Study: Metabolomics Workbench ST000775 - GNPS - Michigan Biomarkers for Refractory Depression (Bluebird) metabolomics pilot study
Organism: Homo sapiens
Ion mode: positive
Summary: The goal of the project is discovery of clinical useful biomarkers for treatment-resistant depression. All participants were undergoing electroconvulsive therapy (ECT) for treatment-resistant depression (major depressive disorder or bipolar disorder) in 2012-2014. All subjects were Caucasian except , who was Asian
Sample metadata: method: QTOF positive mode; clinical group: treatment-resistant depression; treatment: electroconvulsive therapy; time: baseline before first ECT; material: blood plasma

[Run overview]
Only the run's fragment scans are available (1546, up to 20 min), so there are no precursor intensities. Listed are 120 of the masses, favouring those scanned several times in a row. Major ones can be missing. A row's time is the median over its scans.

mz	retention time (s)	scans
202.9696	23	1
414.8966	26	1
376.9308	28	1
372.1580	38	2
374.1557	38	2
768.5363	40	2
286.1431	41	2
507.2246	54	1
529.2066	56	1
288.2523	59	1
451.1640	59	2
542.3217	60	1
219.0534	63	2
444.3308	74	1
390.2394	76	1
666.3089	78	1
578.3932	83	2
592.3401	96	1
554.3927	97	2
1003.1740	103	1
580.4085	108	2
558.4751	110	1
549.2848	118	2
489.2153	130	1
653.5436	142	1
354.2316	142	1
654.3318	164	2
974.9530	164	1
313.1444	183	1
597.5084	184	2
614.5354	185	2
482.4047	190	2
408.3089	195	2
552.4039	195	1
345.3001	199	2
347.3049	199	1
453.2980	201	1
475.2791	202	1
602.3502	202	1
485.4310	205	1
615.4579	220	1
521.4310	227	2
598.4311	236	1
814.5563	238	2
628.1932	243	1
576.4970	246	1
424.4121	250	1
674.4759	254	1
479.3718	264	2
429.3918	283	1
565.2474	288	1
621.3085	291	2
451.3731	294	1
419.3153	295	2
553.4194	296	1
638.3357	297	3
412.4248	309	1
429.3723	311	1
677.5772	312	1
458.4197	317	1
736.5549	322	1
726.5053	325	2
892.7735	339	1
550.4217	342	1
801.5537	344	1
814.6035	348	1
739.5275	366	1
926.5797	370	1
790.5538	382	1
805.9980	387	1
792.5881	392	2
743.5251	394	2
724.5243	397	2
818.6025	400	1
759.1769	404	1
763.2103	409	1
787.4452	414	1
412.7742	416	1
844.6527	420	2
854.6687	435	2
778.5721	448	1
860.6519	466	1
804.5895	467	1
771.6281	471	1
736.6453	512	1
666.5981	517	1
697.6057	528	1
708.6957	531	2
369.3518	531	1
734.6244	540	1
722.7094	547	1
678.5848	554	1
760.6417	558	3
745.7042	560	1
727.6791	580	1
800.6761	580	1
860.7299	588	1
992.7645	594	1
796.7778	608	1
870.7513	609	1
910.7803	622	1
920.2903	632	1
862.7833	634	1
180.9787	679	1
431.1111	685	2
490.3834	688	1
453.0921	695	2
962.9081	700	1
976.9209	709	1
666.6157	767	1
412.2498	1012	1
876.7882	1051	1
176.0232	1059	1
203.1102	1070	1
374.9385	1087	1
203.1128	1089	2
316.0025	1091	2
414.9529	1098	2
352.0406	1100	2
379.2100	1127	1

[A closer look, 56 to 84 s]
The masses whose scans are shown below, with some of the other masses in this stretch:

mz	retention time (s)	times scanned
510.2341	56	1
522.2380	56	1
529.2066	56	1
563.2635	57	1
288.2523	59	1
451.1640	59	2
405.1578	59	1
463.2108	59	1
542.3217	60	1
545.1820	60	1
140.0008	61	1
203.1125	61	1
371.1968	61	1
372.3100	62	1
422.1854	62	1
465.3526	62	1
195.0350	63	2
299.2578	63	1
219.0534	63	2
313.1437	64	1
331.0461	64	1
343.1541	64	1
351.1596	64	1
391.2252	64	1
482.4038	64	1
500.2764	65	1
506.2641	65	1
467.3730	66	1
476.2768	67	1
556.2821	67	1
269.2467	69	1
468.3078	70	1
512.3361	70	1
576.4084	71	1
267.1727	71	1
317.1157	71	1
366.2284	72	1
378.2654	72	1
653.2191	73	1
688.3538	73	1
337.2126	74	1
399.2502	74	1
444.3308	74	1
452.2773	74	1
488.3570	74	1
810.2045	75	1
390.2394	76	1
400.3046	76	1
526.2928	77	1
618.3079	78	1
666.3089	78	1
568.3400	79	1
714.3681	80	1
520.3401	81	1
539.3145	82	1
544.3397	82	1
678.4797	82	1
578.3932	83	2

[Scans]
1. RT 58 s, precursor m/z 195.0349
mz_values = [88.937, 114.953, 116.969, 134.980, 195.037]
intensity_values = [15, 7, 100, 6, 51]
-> Likely inorganic or metal-containing ion. Confidence 0.80.

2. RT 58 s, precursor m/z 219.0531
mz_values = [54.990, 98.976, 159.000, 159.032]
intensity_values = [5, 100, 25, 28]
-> Likely metal adduct ion. Confidence 0.60.

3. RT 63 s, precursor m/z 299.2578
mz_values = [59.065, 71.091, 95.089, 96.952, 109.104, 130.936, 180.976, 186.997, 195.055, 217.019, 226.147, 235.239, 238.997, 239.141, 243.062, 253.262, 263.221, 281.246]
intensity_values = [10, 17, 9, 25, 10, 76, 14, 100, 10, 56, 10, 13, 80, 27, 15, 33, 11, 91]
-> Not annotated.

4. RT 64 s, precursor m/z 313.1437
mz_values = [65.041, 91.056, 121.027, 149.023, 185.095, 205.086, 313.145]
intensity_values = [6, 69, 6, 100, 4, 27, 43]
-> Fragment formulas: 205.086 C12H13O3+, 149.023 C8H5O3+. [M+H]+ of C19H20O4; probably Benzyl butyl phthalate, CCCCOC(=O)c1ccccc1C(=O)OCc1ccccc1 or a near isomer. Confidence 0.81. Class: Benzene and substituted derivatives.
Structure candidates for C19H20O4 [M+H]+, most likely first: Benzyl butyl phthalate, CCCCOC(=O)c1ccccc1C(=O)OCc1ccccc1, p=0.45 | other, p=0.55

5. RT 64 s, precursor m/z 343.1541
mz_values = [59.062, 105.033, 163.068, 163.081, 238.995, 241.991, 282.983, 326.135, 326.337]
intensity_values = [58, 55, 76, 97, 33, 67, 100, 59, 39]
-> Tentative composition C20H23O5+.

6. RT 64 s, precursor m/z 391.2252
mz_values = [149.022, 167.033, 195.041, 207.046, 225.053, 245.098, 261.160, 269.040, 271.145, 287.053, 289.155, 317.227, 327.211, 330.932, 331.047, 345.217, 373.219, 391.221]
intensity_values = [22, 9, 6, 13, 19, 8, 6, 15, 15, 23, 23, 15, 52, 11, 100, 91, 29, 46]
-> Neutral losses: H2O to 373.219, CH2O2 + H2O to 327.211, C2H2O3 to 317.227.

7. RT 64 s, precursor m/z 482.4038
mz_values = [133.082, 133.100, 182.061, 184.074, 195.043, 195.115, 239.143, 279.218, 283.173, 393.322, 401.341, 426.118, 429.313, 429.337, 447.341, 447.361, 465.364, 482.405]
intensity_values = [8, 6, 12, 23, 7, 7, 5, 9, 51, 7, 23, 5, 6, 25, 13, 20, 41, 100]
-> No annotation.

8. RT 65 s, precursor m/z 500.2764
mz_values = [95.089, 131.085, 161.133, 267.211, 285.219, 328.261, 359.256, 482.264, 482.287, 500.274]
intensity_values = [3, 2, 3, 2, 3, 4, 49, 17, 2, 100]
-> Assigned ions: 482.264 C25H41NO6P+, 359.256 C23H35O3+, 161.133 C12H17+. Level 3: LPE 20:5 | C25H42NO7P | [M+H]+.

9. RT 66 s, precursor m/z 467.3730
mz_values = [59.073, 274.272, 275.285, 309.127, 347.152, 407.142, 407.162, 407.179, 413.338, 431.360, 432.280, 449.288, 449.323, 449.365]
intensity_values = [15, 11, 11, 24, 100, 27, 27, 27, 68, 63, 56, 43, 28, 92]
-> Neutral losses: H2O to 449.365. Tentative composition C28H51O5+. This scan alone may not settle the call.

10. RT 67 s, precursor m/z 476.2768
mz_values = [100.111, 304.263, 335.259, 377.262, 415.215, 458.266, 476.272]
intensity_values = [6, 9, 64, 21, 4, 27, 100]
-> LPE 18:3, C23H42NO7P, [M+H]+; lysophosphatidylethanolamine by its class-specific fragments. The chain is known only by its carbons and double bonds.

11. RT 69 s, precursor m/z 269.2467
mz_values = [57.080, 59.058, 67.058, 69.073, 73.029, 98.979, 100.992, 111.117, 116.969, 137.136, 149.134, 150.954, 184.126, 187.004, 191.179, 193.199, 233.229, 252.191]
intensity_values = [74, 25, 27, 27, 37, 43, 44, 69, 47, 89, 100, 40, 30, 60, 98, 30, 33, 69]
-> Small ions: 111.117 C8H15+, 73.029 C3H5O2+.

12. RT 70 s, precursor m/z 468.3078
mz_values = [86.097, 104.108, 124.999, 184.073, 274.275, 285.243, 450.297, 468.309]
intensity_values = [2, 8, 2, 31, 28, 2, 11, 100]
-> [M+H]+ of LPC 14:0, C22H46NO7P (rule-based lipid annotation).

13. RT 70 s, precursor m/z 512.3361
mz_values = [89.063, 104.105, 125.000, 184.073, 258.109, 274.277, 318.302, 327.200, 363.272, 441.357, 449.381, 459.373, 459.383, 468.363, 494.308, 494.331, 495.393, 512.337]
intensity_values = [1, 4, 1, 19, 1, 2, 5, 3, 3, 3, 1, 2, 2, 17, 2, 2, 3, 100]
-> Tentative composition C24H51NO8P+. This scan alone may not settle the call.

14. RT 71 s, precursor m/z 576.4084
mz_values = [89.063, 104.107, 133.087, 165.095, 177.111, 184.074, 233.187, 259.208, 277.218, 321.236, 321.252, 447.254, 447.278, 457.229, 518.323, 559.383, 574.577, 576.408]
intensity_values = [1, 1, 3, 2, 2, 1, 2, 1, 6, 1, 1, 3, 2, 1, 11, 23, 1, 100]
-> Neutral losses: NH3 to 559.383. Peaks explained: 559.383 C30H55O9+, 277.218 C18H29O2+, 133.087 C6H13O3+. Tentatively Anapoe-X-114, CC(C)(C)CC(C)(C)c1ccc(OCCOCCOCCOCCOCCOCCOCCOCCO)cc1 (C30H54O9, [M+NH4]+). Confidence 0.60.
Structure candidates for C30H54O9 [M+NH4]+, most likely first: Anapoe-X-114, CC(C)(C)CC(C)(C)c1ccc(OCCOCCOCCOCCOCCOCCOCCOCCO)cc1, p=0.60 | CCCCCCCCc1ccc(OCCOCCOCCOCCOCCOCCOCCOCCO)cc1, p=0.04 | other, p=0.36

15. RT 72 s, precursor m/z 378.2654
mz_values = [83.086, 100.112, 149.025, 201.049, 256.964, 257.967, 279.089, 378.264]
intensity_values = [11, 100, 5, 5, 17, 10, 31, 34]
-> C22H36NO4+; most likely C22H35NO4 as [M+H]+. No structure assigned. Confidence 0.93. Class: Benzene and substituted derivatives.

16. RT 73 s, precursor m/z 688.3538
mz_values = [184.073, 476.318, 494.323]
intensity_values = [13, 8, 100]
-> Formula candidates: C33H54NO14+, score 0.10.

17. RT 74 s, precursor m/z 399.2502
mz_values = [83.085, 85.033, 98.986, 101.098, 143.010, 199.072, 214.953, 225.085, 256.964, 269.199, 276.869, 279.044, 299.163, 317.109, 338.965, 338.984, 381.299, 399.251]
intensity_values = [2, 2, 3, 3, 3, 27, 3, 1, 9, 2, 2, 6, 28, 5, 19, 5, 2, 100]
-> Likely Tri(butoxyethyl)phosphate, CCCCOCCOP(=O)(OCCOCCCC)OCCOCCCC (C18H39O7P, [M+H]+). Confidence 0.80. Class: Organic phosphoric acids and derivatives.
Structure candidates for C18H39O7P [M+H]+, most likely first: Tri(butoxyethyl)phosphate, CCCCOCCOP(=O)(OCCOCCCC)OCCOCCCC, p=0.80 | other, p=0.20

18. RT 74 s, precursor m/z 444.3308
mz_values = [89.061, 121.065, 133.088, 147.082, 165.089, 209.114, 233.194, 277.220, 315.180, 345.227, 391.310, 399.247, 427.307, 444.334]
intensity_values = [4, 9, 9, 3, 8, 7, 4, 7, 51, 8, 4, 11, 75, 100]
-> Neutral losses: NH3 to 427.307. Likely CC(C)(C)CC(C)(C)c1ccc(OCCOCCOCCOCCOCCO)cc1 (C24H42O6, [M+NH4]+). Confidence 0.77. Class: Benzene and substituted derivatives.
Structure candidates for C24H42O6 [M+NH4]+, most likely first: CC(C)(C)CC(C)(C)c1ccc(OCCOCCOCCOCCOCCO)cc1, p=0.77 | other, p=0.23

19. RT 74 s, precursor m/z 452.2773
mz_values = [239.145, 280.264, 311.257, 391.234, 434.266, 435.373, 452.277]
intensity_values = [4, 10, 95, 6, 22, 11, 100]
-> Lipid: LPE 16:1 (C21H42NO7P, [M+H]+). The chain is known only by its carbons and double bonds.

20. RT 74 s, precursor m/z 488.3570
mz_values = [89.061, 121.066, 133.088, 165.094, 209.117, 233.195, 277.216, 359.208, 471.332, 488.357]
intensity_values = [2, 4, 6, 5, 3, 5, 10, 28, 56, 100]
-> Neutral losses: NH3 to 471.332. Tentative composition C26H50NO7+. This spectrum alone may not be enough to confirm it. Confidence 0.58.
Structure candidates for C26H46O7 [M+NH4]+, most likely first: CC(C)(C)CC(C)(C)c1ccc(OCCOCCOCCOCCOCCOCCO)cc1, p=0.38 | other, p=0.62

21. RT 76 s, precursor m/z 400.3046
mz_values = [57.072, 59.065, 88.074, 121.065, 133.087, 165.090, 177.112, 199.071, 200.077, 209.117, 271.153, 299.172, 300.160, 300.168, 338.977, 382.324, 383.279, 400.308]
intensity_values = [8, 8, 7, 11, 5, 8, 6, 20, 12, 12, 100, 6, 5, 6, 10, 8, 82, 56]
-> Neutral losses: NH3 to 383.279. Assigned product ions: 383.279 C22H39O5+, 271.153 C14H23O5+. Tentatively Triton X-45(n=4), CC(C)(C)CC(C)(C)c1ccc(OCCOCCOCCOCCO)cc1 (C22H38O5, [M+NH4]+). Confidence 0.66.
Structure candidates for C22H38O5 [M+NH4]+, most likely first: Triton X-45(n=4), CC(C)(C)CC(C)(C)c1ccc(OCCOCCOCCOCCO)cc1, p=0.66 | CCCCCC(C)(C)c1ccc(OCCOCCOCCOCCO)cc1, p=0.03 | other, p=0.31

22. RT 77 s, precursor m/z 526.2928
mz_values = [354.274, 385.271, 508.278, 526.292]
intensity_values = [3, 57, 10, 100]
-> Fragments are those of a lysophosphatidylethanolamine. Mass fits LPE 22:6, C27H44NO7P, as [M+H]+. The chain is known only by its carbons and double bonds.

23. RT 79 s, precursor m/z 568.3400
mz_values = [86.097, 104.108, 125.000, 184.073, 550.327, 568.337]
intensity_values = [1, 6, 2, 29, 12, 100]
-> Level 3: LPC 22:6 | C30H50NO7P | [M+H]+. The chain is known only by its carbons and double bonds.

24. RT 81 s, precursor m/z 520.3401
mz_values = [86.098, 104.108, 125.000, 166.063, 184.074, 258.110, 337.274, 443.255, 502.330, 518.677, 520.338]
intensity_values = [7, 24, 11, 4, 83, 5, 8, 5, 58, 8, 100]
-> Assigned ions: 502.330 C26H49NO6P+, 184.074 C5H15NO4P+, 104.108 C5H14NO+. lysophosphatidylcholine; LPC 18:2; C26H50NO7P; [M+H]+.

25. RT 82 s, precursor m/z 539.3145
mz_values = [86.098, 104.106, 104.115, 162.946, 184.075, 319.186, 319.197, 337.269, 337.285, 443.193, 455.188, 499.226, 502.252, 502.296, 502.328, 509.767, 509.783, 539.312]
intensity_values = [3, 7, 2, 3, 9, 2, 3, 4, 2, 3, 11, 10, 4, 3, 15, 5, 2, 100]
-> Small ions: 104.106 C5H14NO+, 86.098 C5H12N+.

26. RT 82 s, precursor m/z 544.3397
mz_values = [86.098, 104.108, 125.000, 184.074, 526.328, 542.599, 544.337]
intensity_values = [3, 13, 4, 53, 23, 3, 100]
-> [M+H]+ of LPC 20:4, C28H50NO7P (rule-based lipid annotation).

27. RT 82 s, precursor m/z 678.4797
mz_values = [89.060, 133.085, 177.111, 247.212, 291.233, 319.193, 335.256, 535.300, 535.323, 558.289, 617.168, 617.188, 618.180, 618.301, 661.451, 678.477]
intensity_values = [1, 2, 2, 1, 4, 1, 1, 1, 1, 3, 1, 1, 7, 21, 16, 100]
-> Peaks explained: 661.451 C35H65O11+, 335.256 C21H35O3+, 291.233 C19H31O2+, 177.111 C8H17O4+, 133.085 C6H13O3+, 89.060 C4H9O2+. Ion formula C35H68NO11+; adduct and structure open.

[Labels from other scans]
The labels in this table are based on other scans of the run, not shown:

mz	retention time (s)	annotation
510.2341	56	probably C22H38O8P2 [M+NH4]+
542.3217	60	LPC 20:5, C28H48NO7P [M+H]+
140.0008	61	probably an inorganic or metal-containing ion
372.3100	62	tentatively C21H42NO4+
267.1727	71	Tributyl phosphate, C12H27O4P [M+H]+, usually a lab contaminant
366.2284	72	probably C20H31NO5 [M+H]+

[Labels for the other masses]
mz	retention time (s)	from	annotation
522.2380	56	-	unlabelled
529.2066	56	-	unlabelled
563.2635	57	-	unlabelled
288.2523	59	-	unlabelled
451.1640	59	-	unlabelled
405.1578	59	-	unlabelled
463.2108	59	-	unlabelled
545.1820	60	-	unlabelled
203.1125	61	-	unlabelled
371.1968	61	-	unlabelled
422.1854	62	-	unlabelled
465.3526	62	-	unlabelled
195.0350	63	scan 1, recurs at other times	probably an inorganic or metal-containing ion (perhaps background, or a peak's tail)
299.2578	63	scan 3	unlabelled
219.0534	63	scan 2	probably a metal adduct ion
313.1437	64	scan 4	likely Benzyl butyl phthalate or an isomer, C19H20O4 [M+H]+, usually a lab contaminant
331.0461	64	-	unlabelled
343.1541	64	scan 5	tentatively C20H23O5+
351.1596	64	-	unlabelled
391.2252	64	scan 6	unlabelled
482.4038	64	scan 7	unlabelled
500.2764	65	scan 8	LPE 20:5, C25H42NO7P [M+H]+
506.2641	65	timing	probably [M+K]+ of the molecule that gives 468.3078 (LPC 14:0)
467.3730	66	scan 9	tentatively C28H51O5+
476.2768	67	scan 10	LPE 18:3, C23H42NO7P [M+H]+
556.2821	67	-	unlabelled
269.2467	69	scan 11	unlabelled
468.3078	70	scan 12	LPC 14:0, C22H46NO7P [M+H]+
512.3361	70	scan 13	tentatively C24H51NO8P+
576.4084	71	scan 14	tentatively Anapoe-X-114, C30H54O9 [M+NH4]+, usually a lab contaminant
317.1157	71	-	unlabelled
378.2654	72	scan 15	probably C22H35NO4 [M+H]+
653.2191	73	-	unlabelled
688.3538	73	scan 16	unlabelled
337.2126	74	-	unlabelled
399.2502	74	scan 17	likely Tri(butoxyethyl)phosphate, C18H39O7P [M+H]+, usually a lab contaminant
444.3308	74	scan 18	likely CC(C)(C)CC(C)(C)c1ccc(OCCOCCOCCOCCOCCO)cc1, C24H42O6 [M+NH4]+, usually a lab contaminant
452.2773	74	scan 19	LPE 16:1, C21H42NO7P [M+H]+
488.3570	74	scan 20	tentatively C26H50NO7+, in a PEG-type series, so probably a contaminant
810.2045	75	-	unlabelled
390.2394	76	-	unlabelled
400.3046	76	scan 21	tentatively Triton X-45(n=4), C22H38O5 [M+NH4]+, usually a lab contaminant
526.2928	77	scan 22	LPE 22:6, C27H44NO7P [M+H]+
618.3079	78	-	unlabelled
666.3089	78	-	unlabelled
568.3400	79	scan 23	LPC 22:6, C30H50NO7P [M+H]+
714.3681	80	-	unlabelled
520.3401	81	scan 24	LPC 18:2, C26H50NO7P [M+H]+
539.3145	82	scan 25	unlabelled
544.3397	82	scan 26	LPC 20:4, C28H50NO7P [M+H]+
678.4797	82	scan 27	probably C35H68NO11+
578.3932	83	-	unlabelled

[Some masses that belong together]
- At 70 s, 2 masses probably come from one molecule, LPC 14:0 (C22H46NO7P): 468.3078 [M+H]+ and 506.2641 [M+K]+.